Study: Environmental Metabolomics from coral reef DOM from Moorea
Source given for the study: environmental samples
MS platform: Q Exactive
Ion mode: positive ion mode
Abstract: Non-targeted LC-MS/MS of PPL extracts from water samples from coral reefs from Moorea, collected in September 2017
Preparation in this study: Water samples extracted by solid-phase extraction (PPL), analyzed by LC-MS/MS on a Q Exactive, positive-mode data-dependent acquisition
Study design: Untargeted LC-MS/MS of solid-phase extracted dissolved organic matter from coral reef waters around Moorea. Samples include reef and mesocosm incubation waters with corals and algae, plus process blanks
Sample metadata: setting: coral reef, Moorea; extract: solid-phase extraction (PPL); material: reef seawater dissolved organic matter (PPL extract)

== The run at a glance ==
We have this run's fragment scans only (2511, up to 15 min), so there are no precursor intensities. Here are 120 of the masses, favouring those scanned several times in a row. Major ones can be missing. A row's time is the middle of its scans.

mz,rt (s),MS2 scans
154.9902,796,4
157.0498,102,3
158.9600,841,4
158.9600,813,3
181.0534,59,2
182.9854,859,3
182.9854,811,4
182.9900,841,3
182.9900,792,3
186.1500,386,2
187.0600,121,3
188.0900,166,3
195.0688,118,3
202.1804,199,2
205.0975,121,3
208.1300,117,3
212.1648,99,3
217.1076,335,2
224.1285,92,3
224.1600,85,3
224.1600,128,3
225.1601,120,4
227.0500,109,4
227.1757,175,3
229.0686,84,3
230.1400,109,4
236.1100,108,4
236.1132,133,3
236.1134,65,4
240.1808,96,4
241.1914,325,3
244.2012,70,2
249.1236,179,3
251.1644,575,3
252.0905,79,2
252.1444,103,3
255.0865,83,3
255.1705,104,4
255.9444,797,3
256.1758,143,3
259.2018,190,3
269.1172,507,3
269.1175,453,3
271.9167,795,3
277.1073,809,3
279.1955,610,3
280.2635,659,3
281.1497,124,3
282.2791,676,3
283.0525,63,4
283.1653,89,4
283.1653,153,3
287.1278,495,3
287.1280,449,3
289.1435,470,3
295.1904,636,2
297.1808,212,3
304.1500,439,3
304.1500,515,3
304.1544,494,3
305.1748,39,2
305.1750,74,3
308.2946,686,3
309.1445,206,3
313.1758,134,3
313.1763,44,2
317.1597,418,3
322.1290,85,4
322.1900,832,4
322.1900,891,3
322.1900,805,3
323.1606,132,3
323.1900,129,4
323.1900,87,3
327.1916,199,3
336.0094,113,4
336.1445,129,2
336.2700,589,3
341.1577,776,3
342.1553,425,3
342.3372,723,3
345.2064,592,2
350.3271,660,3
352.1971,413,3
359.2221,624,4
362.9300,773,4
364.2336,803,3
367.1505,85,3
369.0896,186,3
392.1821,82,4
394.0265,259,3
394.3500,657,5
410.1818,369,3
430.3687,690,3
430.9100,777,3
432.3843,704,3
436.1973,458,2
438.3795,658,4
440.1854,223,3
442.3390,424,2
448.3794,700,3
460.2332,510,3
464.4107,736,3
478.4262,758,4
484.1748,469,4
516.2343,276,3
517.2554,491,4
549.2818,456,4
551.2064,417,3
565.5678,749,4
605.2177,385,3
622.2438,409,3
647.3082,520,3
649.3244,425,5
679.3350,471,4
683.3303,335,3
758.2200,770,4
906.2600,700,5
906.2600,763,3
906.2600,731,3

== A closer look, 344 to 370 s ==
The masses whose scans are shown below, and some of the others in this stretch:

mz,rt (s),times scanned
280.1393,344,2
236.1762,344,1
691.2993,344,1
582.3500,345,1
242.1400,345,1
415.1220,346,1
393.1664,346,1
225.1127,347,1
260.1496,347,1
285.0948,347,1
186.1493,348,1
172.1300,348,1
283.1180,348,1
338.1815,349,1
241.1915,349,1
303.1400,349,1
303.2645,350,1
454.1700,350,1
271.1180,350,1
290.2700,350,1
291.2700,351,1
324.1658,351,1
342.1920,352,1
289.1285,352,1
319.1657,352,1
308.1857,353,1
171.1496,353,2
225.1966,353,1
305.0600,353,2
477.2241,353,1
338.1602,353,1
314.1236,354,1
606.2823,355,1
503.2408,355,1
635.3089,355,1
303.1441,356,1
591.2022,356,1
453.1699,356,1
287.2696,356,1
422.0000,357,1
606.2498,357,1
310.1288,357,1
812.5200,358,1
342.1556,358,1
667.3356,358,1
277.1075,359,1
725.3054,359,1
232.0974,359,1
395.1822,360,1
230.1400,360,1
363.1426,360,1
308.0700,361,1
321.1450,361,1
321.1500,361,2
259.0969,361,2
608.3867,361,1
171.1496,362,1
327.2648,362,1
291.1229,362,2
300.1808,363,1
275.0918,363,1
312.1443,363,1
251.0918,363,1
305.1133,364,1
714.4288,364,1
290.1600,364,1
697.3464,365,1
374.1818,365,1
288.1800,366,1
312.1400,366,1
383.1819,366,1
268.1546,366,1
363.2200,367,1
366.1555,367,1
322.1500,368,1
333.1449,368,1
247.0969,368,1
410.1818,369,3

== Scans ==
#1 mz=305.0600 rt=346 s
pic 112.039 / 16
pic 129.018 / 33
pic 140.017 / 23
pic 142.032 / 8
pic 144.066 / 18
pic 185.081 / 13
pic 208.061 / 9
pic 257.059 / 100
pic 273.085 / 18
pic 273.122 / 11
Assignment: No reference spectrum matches. Candidate ion formulas, none certain: C14H13N2O4S+ 0.10. By mass alone: 144.066 C6H10NO3+, 129.018 C5H5O4+, 112.039 C5H6NO2+.

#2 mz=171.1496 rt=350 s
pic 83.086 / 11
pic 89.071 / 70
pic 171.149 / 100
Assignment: C9H19N2O+; most likely C9H18N2O as [M+H]+. No structure assigned. (p = 0.94).
Fragment ions: 83.086 C6H11+ (C3H8N2O lost); 89.071 C3H9N2O+ (C6H10 lost); 171.149 C9H19N2O+ (precursor)

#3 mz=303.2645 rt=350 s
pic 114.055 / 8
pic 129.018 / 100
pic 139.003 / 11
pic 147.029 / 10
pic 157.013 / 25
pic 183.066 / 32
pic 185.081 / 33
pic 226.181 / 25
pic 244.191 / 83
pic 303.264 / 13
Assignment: C16H35N2O3+; most likely C16H35N2O3 as [M]+. No structure assigned. Some main peaks are unassigned, so the spectrum may be mixed.

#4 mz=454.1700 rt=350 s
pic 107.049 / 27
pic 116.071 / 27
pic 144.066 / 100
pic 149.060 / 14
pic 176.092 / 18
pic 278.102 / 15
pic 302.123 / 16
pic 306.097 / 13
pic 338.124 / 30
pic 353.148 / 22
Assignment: Composition C21H28NO10+; not identified further. (p = 0.97). Class: Carboxylic acids and derivatives.
Fragment ions: 107.049 C7H7O+; 116.071 C5H10NO2+; 144.066 C6H10NO3+; 149.060 C9H9O2+; 176.092 C7H14NO4+; 278.102 C14H16NO5+; 302.123 C13H20NO7+; 306.097 C15H16NO6+; 338.124 C16H20NO7+; 353.148 C17H23NO7+•

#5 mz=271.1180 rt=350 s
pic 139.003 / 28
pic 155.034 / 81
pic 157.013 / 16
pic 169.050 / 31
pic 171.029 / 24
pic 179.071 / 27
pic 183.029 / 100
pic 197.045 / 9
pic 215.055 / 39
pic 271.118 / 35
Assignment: Composition C13H19O6+; not identified further. (p = 0.91).
Fragment ions: 155.034 C7H7O4+; 157.013 C6H5O5+; 169.050 C8H9O4+; 171.029 C7H7O5+; 179.071 C10H11O3+ (C3H8O3 lost); 183.029 C8H7O5+ (C5H12O lost); 197.045 C9H9O5+ (C4H10O lost); 215.055 C9H11O6+ (C4H8 lost); 271.118 C13H19O6+ (precursor)

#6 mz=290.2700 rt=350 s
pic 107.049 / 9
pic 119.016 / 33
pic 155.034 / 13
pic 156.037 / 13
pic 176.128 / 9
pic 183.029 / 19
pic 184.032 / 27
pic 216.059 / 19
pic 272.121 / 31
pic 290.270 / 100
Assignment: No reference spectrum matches. No formula scored well.

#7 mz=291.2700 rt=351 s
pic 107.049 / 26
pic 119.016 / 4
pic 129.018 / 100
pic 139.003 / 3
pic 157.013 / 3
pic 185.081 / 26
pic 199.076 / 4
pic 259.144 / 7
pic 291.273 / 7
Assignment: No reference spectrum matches. No formula scored well. By mass alone: 107.049 C7H7O+.

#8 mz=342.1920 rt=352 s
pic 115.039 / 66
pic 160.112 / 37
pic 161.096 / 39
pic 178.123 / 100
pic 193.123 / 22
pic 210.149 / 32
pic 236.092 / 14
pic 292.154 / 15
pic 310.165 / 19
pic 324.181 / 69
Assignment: Composition C17H28NO6+; not identified further. (p = 1.00).
Fragment ions: 115.039 C5H7O3+; 160.112 C11H14N+; 161.096 C11H13O+; 178.123 C11H16NO+; 193.123 C12H17O2+; 210.149 C12H20NO2+; 292.154 C16H22NO4+; 310.165 C16H24NO5+ (CH4O lost); 324.181 C17H26NO5+ (H2O lost)

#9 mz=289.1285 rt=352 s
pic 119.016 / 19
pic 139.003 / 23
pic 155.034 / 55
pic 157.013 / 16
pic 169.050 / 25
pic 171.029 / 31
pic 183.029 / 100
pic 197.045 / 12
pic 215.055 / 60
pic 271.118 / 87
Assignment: Tentative composition C13H21O7+. (p = 0.65).
Fragment ions: 155.034 C7H7O4+; 157.013 C6H5O5+; 169.050 C8H9O4+; 171.029 C7H7O5+; 215.055 C9H11O6+ (C4H10O lost); 271.118 C13H19O6+ (H2O lost)

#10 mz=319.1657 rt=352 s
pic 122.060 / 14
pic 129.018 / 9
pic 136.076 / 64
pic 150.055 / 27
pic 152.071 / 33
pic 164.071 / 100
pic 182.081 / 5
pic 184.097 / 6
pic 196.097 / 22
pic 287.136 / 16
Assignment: C17H23N2O4+; most likely C17H22N2O4 as [M+H]+. No structure assigned. (p = 0.90).
Fragment ions: 122.060 C7H8NO+; 129.018 C5H5O4+; 136.076 C8H10NO+; 150.055 C8H8NO2+; 152.071 C8H10NO2+; 164.071 C9H10NO2+; 182.081 C9H12NO3+; 184.097 C9H14NO3+; 196.097 C10H14NO3+

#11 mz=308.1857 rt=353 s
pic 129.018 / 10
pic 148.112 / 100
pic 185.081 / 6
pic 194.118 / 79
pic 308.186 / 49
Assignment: Tentative composition C17H26NO4+. (p = 0.67).
Fragment ions: 129.018 C5H5O4+; 148.112 C10H14N+; 185.081 C9H13O4+; 194.118 C11H16NO2+; 308.186 C17H26NO4+ (precursor)

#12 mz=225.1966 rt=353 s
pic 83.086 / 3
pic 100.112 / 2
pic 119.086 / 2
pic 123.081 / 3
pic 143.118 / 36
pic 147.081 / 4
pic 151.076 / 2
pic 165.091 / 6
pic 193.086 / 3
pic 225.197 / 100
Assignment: C13H25N2O+; most likely C13H24N2O as [M+H]+. No structure assigned. (p = 0.88).
Fragment ions: 83.086 C6H11+; 100.112 C6H14N+; 119.086 C9H11+; 123.081 C8H11O+; 143.118 C7H15N2O+ (C6H10 lost); 225.197 C13H25N2O+ (precursor)

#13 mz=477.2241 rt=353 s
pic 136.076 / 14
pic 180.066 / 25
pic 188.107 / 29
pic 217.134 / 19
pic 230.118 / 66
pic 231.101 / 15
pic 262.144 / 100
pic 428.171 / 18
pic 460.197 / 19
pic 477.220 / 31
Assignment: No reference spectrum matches. Candidate ion formulas, none certain: C24H33N2O8+ 0.80. Under C24H33N2O8+: assigned ions: 460.197 C24H30NO8+, 428.171 C23H26NO7+, 262.144 C15H20NO3+, 231.101 C14H15O3+, 230.118 C14H16NO2+, 217.134 C13H17N2O+, 188.107 C12H14NO+, 180.066 C9H10NO3+, 136.076 C8H10NO+. Neutral losses: NH3 to 460.197.

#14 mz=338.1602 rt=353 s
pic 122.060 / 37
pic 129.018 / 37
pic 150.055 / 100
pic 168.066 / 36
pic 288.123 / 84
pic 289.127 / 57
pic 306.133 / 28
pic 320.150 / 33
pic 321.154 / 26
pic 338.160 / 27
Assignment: C17H24NO6+; most likely C17H23NO6 as [M+H]+. No structure assigned. (p = 0.96).
Fragment ions: 122.060 C7H8NO+; 129.018 C5H5O4+; 150.055 C8H8NO2+; 168.066 C8H10NO3+; 288.123 C16H18NO4+; 306.133 C16H20NO5+ (CH4O lost); 320.150 C17H22NO5+ (H2O lost); 338.160 C17H24NO6+ (precursor)

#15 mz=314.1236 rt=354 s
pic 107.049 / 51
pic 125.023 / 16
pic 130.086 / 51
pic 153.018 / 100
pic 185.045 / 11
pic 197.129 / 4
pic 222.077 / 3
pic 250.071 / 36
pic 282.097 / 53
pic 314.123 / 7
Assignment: Composition C14H20NO7+; not identified further. (p = 0.96).
Fragment ions: 107.049 C7H7O+; 125.023 C6H5O3+; 130.086 C6H12NO2+; 153.018 C7H5O4+; 185.045 C8H9O5+; 250.071 C12H12NO5+; 282.097 C13H16NO6+ (CH4O lost); 314.123 C14H20NO7+ (precursor)

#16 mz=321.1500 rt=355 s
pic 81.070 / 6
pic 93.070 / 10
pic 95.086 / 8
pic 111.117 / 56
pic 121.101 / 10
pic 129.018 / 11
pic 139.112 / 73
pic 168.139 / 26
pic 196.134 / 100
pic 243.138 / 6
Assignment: Tentative composition C13H25N2O5S+. (p = 0.70).
Fragment ions: 81.070 C6H9+; 93.070 C7H9+; 95.086 C7H11+; 111.117 C8H15+; 121.101 C9H13+; 129.018 C5H5O4+; 139.112 C9H15O+; 168.139 C10H18NO+; 196.134 C11H18NO2+
Structure candidates for C13H24N2O5S [M+H]+, most likely first: 14% CCCCCCC=CC(=O)NCC(=O)NCCS(=O)(=O)O (in silico); 86% none of these

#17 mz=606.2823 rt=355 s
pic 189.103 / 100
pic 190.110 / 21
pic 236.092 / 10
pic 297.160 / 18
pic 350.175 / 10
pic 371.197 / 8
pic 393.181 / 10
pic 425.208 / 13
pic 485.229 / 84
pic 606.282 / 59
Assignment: Tentative composition C33H40N3O8+. (p = 0.56).
Fragment ions: 189.103 C11H13N2O+; 190.110 C11H14N2O+•; 236.092 C12H14NO4+; 297.160 C18H21N2O2+; 350.175 C22H24NO3+; 371.197 C21H27N2O4+; 393.181 C23H25N2O4+; 425.208 C24H29N2O5+; 485.229 C26H33N2O7+; 606.282 C33H40N3O8+ (precursor)

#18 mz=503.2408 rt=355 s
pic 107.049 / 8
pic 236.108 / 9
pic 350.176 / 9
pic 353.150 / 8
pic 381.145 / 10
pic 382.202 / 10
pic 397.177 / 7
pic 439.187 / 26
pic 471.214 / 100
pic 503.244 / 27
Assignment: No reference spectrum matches. No formula scored well. Neutral losses: CH4O to 471.214. By mass alone: 107.049 C7H7O+.

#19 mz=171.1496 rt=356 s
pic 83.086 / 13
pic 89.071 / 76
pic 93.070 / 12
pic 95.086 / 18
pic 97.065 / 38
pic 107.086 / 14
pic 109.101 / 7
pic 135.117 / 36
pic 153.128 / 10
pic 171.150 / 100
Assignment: C9H19N2O+; most likely C9H18N2O as [M+H]+. No structure assigned. (p = 0.96).
Fragment ions: 83.086 C6H11+ (C3H8N2O lost); 89.071 C3H9N2O+ (C6H10 lost); 93.070 C7H9+; 95.086 C7H11+ (C2H8N2O lost); 97.065 C6H9O+ (C3H10N2 lost); 107.086 C8H11+; 109.101 C8H13+ (CH6N2O lost); 171.150 C9H19N2O+ (precursor)

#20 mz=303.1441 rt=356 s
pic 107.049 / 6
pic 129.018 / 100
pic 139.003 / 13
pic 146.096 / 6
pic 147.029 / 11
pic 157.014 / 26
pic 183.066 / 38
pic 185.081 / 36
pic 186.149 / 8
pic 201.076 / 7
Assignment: Composition C14H23O7+; not identified further. (p = 1.00).
Fragment ions: 107.049 C7H7O+; 129.018 C5H5O4+; 147.029 C5H7O5+; 157.014 C6H5O5+; 183.066 C9H11O4+; 185.081 C9H13O4+; 201.076 C9H13O5+

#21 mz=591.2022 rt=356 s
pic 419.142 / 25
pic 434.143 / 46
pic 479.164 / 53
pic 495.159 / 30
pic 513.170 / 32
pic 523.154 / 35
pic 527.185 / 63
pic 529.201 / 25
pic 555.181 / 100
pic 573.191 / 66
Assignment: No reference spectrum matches. Candidate ion formulas, none certain: C22H36N2NaO15+ 0.68. Top candidate: [M+Na]+ of C22H36N2O15. Under C22H36N2NaO15+: fragments: 573.191 C22H34N2NaO14+, 529.201 C21H34N2NaO12+, 527.185 C21H32N2NaO12+, 513.170 C20H30N2NaO12+. Neutral losses: H2O to 573.191, 2 H2O to 555.181, CH2O2 + H2O to 527.185.

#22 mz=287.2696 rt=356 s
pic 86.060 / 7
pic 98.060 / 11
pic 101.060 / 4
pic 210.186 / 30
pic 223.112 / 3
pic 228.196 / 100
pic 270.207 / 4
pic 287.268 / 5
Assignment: Composition C16H35N2O2+; not identified further. (p = 0.99).
Fragment ions: 86.060 C4H8NO+; 98.060 C5H8NO+; 210.186 C13H24NO+; 228.196 C13H26NO2+ (C3H9N lost); 287.268 C16H35N2O2+ (precursor)

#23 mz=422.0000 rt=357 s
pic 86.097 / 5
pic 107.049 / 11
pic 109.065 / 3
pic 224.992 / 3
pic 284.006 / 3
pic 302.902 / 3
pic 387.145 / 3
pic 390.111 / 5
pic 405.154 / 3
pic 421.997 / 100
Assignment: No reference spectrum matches. No formula scored well. By mass alone: 109.065 C7H9O+, 107.049 C7H7O+, 86.097 C5H12N+. Often a marker: 86.097 (leucine or isoleucine immonium); isomers are possible.

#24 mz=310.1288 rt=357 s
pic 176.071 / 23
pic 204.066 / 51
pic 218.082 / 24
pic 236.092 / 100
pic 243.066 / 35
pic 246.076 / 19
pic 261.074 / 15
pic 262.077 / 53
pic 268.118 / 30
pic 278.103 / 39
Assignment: Composition C15H20NO6+; not identified further. (p = 0.99).
Fragment ions: 176.071 C10H10NO2+; 204.066 C11H10NO3+; 218.082 C12H12NO3+ (C3H8O3 lost); 236.092 C12H14NO4+ (C3H6O2 lost); 243.066 C14H11O4+; 246.076 C13H12NO4+; 268.118 C13H18NO5+ (C2H2O lost); 278.103 C14H16NO5+ (CH4O lost)

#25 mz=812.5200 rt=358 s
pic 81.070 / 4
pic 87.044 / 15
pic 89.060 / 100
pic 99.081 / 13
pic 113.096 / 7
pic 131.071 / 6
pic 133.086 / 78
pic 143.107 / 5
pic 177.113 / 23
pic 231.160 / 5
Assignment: C36H78NO18+; most likely C36H74O18 as [M+NH4]+. No structure assigned. (p = 0.91). Class: Organooxygen compounds.
Fragment ions: 87.044 C4H7O2+; 89.060 C4H9O2+; 99.081 C6H11O+; 113.096 C7H13O+; 131.071 C6H11O3+; 133.086 C6H13O3+; 143.107 C8H15O2+; 177.113 C8H17O4+; 231.160 C12H23O4+

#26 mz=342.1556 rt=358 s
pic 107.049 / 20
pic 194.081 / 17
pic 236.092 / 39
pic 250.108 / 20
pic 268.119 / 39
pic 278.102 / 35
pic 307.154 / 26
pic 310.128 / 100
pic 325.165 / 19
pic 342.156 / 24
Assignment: C16H24NO7+; most likely C16H23NO7 as [M+H]+. No structure assigned. (p = 0.83).
Fragment ions: 107.049 C7H7O+; 194.081 C10H12NO3+; 236.092 C12H14NO4+; 250.108 C13H16NO4+ (C3H8O3 lost); 268.119 C13H18NO5+ (C3H6O2 lost); 278.102 C14H16NO5+; 310.128 C15H20NO6+ (CH4O lost); 342.156 C16H24NO7+ (precursor)

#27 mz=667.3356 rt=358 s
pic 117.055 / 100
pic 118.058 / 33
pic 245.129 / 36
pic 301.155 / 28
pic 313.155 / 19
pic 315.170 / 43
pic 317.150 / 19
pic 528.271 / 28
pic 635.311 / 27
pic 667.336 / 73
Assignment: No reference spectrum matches. Candidate ion formulas, none certain: C38H48N2NaO7+ 0.19. Neutral losses: CH4O to 635.311. By mass alone: 117.055 C5H9O3+.

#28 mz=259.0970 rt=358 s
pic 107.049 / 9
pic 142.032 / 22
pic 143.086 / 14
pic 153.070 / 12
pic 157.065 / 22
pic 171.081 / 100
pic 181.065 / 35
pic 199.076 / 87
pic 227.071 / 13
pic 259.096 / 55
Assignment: Composition C15H15O4+; not identified further. (p = 1.00).
Fragment ions: 107.049 C7H7O+; 143.086 C11H11+; 153.070 C12H9+; 157.065 C11H9O+; 171.081 C12H11O+ (C3H4O3 lost); 181.065 C13H9O+ (C2H6O3 lost); 199.076 C13H11O2+ (C2H4O2 lost); 227.071 C14H11O3+ (CH4O lost); 259.096 C15H15O4+ (precursor)

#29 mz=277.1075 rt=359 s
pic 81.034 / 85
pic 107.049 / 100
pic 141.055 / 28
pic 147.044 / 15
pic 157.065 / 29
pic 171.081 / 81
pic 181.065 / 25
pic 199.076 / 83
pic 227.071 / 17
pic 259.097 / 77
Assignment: Composition C15H17O5+; not identified further. (p = 1.00).
Fragment ions: 81.034 C5H5O+; 107.049 C7H7O+; 141.055 C7H9O3+; 147.044 C9H7O2+; 157.065 C11H9O+; 171.081 C12H11O+; 181.065 C13H9O+; 199.076 C13H11O2+ (C2H6O3 lost); 227.071 C14H11O3+; 259.097 C15H15O4+ (H2O lost)

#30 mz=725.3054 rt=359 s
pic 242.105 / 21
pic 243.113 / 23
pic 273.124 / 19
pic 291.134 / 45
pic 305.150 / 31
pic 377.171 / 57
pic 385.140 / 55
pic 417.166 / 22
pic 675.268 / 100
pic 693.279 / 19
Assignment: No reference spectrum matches. Candidate ion formulas, none certain: C34H50N2O13P+ 0.09. Neutral losses: CH4O to 693.279.

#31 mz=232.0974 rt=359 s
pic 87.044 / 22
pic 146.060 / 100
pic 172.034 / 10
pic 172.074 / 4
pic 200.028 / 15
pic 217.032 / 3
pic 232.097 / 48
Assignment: Tentative composition C13H14NO3+. (p = 0.56).
Fragment ions: 87.044 C4H7O2+; 146.060 C9H8NO+ (C4H6O2 lost); 232.097 C13H14NO3+ (precursor)

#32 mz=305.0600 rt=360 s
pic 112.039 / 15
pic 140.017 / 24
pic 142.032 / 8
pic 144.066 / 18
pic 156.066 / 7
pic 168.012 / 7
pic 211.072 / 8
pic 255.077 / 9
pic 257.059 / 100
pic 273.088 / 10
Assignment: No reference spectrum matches. Candidate ion formulas, none certain: C14H13N2O4S+ 0.21. By mass alone: 144.066 C6H10NO3+, 112.039 C5H6NO2+.

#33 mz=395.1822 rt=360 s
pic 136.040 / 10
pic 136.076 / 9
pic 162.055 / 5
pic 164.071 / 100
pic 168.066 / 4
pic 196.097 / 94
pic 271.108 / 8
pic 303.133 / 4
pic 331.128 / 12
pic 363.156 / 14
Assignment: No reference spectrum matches. Candidate ion formulas, none certain: C19H27N2O7+ 0.30. Neutral losses: CH4O to 363.156. By mass alone: 136.076 C8H10NO+.

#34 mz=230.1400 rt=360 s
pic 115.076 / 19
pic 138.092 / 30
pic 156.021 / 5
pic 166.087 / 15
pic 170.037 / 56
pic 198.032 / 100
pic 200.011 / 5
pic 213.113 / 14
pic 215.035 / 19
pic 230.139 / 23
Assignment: Composition C11H20NO4+; not identified further. Some main peaks are unassigned, so the spectrum may be mixed.

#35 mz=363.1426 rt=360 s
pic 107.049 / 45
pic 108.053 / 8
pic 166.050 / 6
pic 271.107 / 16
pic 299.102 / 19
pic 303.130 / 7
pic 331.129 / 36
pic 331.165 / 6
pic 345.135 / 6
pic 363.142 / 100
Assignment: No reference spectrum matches. No formula scored well. By mass alone: 107.049 C7H7O+.

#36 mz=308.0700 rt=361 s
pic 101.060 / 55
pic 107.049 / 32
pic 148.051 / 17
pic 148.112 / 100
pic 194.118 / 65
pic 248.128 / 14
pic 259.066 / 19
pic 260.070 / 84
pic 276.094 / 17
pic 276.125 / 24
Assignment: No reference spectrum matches. No formula scored well. By mass alone: 148.112 C10H14N+, 107.049 C7H7O+, 101.060 C5H9O2+.

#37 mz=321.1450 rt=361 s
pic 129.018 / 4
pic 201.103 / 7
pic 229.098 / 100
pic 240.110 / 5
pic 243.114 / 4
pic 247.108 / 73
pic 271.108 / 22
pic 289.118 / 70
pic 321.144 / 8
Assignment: C16H21N2O5+; most likely C16H20N2O5 as [M+H]+. No structure assigned. (p = 0.92).
Fragment ions: 201.103 C12H13N2O+; 229.098 C13H13N2O2+ (C3H8O3 lost); 247.108 C13H15N2O3+ (C3H6O2 lost); 271.108 C15H15N2O3+; 289.118 C15H17N2O4+ (CH4O lost); 321.144 C16H21N2O5+ (precursor)

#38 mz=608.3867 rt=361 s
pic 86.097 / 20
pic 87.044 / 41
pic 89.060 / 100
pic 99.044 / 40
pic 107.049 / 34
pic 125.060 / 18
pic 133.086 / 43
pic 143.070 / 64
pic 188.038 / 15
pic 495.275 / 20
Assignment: Tentative composition C26H58NO14+. (p = 0.79).
Fragment ions: 87.044 C4H7O2+; 89.060 C4H9O2+; 99.044 C5H7O2+; 107.049 C7H7O+; 125.060 C7H9O2+; 133.086 C6H13O3+; 143.070 C7H11O3+

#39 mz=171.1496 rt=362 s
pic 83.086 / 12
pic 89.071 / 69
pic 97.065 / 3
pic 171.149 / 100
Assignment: C9H19N2O+; most likely C9H18N2O as [M+H]+. No structure assigned. (p = 0.89).
Fragment ions: 83.086 C6H11+ (C3H8N2O lost); 89.071 C3H9N2O+ (C6H10 lost); 171.149 C9H19N2O+ (precursor)
Structure candidates for C9H18N2O [M+H]+, most likely first: 14% 3-Cyclohexyl-1,1-dimethylurea, CN(C)C(=O)NC1CCCCC1; 5% 1-Cyclohexyl-3-ethylurea, CCNC(=O)NC1CCCCC1; 81% none of these

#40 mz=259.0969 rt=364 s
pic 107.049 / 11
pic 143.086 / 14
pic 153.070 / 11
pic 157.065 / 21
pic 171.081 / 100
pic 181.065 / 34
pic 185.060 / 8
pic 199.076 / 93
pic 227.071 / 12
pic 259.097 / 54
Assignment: Composition C15H15O4+; not identified further. (p = 1.00).
Fragment ions: 107.049 C7H7O+; 143.086 C11H11+; 153.070 C12H9+; 157.065 C11H9O+; 171.081 C12H11O+ (C3H4O3 lost); 181.065 C13H9O+ (C2H6O3 lost); 185.060 C12H9O2+ (C3H6O2 lost); 199.076 C13H11O2+ (C2H4O2 lost); 227.071 C14H11O3+ (CH4O lost); 259.097 C15H15O4+ (precursor)

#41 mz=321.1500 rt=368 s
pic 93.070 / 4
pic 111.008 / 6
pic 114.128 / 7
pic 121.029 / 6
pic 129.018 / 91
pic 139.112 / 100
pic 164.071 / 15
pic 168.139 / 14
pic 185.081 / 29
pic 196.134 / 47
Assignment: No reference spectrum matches. No formula scored well. By mass alone: 168.139 C10H18NO+, 139.112 C9H15O+, 129.018 C5H5O4+, 114.128 C7H16N+, 111.008 C5H3O3+.

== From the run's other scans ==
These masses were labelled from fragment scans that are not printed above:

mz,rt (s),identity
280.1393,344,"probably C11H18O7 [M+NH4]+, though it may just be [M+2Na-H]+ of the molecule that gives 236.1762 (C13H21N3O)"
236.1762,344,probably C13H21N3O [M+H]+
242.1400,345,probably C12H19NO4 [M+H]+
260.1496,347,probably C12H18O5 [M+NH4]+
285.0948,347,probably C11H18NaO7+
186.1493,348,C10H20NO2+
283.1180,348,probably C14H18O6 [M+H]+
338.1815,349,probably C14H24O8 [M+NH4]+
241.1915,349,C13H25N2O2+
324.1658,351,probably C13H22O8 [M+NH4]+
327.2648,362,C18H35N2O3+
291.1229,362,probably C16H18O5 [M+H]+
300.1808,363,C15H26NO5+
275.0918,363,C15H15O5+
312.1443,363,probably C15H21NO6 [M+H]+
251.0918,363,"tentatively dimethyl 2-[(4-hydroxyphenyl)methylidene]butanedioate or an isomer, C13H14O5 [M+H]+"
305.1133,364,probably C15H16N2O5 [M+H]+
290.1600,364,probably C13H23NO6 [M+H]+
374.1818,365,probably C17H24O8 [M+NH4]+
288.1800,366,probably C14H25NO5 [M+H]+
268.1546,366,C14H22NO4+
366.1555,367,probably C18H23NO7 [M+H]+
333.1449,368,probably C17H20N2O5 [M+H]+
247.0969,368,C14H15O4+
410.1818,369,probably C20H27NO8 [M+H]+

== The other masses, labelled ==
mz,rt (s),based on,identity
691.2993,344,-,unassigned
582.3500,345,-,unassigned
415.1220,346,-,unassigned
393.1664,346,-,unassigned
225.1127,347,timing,probably [M+H-H2O]+ of the molecule that gives 260.1496 (C12H18O5)
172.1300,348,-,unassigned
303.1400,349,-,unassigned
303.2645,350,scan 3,probably C16H35N2O3 [M]+ (the spectrum may be mixed)
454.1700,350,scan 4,C21H28NO10+
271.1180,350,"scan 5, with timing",probably [M+H-2H2O]+ of the molecule that gives 324.1658 (C13H22O8)
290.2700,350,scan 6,unassigned
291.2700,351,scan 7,unassigned
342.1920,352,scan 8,C17H28NO6+
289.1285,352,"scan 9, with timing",probably [M+H-H2O]+ of the molecule that gives 324.1658 (C13H22O8)
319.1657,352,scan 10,probably C17H22N2O4 [M+H]+
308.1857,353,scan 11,tentatively C17H26NO4+
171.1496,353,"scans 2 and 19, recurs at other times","probably C9H18N2O [M+H]+ (perhaps background, or a peak's tail)"
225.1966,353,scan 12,probably C13H24N2O [M+H]+
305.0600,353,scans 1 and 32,unassigned
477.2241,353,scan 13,unassigned
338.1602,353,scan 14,probably C17H23NO6 [M+H]+
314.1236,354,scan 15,C14H20NO7+
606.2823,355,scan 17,tentatively C33H40N3O8+
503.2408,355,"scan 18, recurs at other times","unassigned (perhaps background, or a peak's tail)"
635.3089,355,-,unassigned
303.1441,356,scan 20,C14H23O7+
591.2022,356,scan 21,unassigned
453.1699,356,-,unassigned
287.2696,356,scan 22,C16H35N2O2+
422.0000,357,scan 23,unassigned
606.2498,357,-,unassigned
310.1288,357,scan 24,C15H20NO6+
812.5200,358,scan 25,probably C36H74O18 [M+NH4]+
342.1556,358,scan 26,probably C16H23NO7 [M+H]+
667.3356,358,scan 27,unassigned
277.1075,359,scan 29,C15H17O5+
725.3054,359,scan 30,unassigned
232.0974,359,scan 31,tentatively C13H14NO3+
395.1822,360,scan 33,unassigned
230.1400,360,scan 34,probably C11H20NO4+ (the spectrum may be mixed)
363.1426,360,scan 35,unassigned
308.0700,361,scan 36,unassigned
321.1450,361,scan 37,probably C16H20N2O5 [M+H]+
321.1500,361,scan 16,tentatively C13H25N2O5S+
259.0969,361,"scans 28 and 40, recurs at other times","C15H15O4+ (perhaps background, or a peak's tail)"
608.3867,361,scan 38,tentatively C26H58NO14+
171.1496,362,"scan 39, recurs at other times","probably C9H18N2O [M+H]+ (perhaps background, or a peak's tail)"
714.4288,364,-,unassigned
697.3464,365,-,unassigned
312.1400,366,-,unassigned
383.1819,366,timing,probably [M+NH4]+ of the molecule that gives 366.1555 (C18H23NO7)
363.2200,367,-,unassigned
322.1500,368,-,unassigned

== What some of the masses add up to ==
- At 347 s, 2 masses probably come from one molecule, C12H18O5: 260.1496 [M+NH4]+ and 225.1127 [M+H-H2O]+.
- At 351 s, 3 masses probably come from one molecule, C13H22O8: 324.1658 [M+NH4]+, 289.1285 [M+H-H2O]+ and 271.1180 [M+H-2H2O]+.
- At 367 s, 2 masses probably come from one molecule, C18H23NO7: 366.1555 [M+H]+ and 383.1819 [M+NH4]+.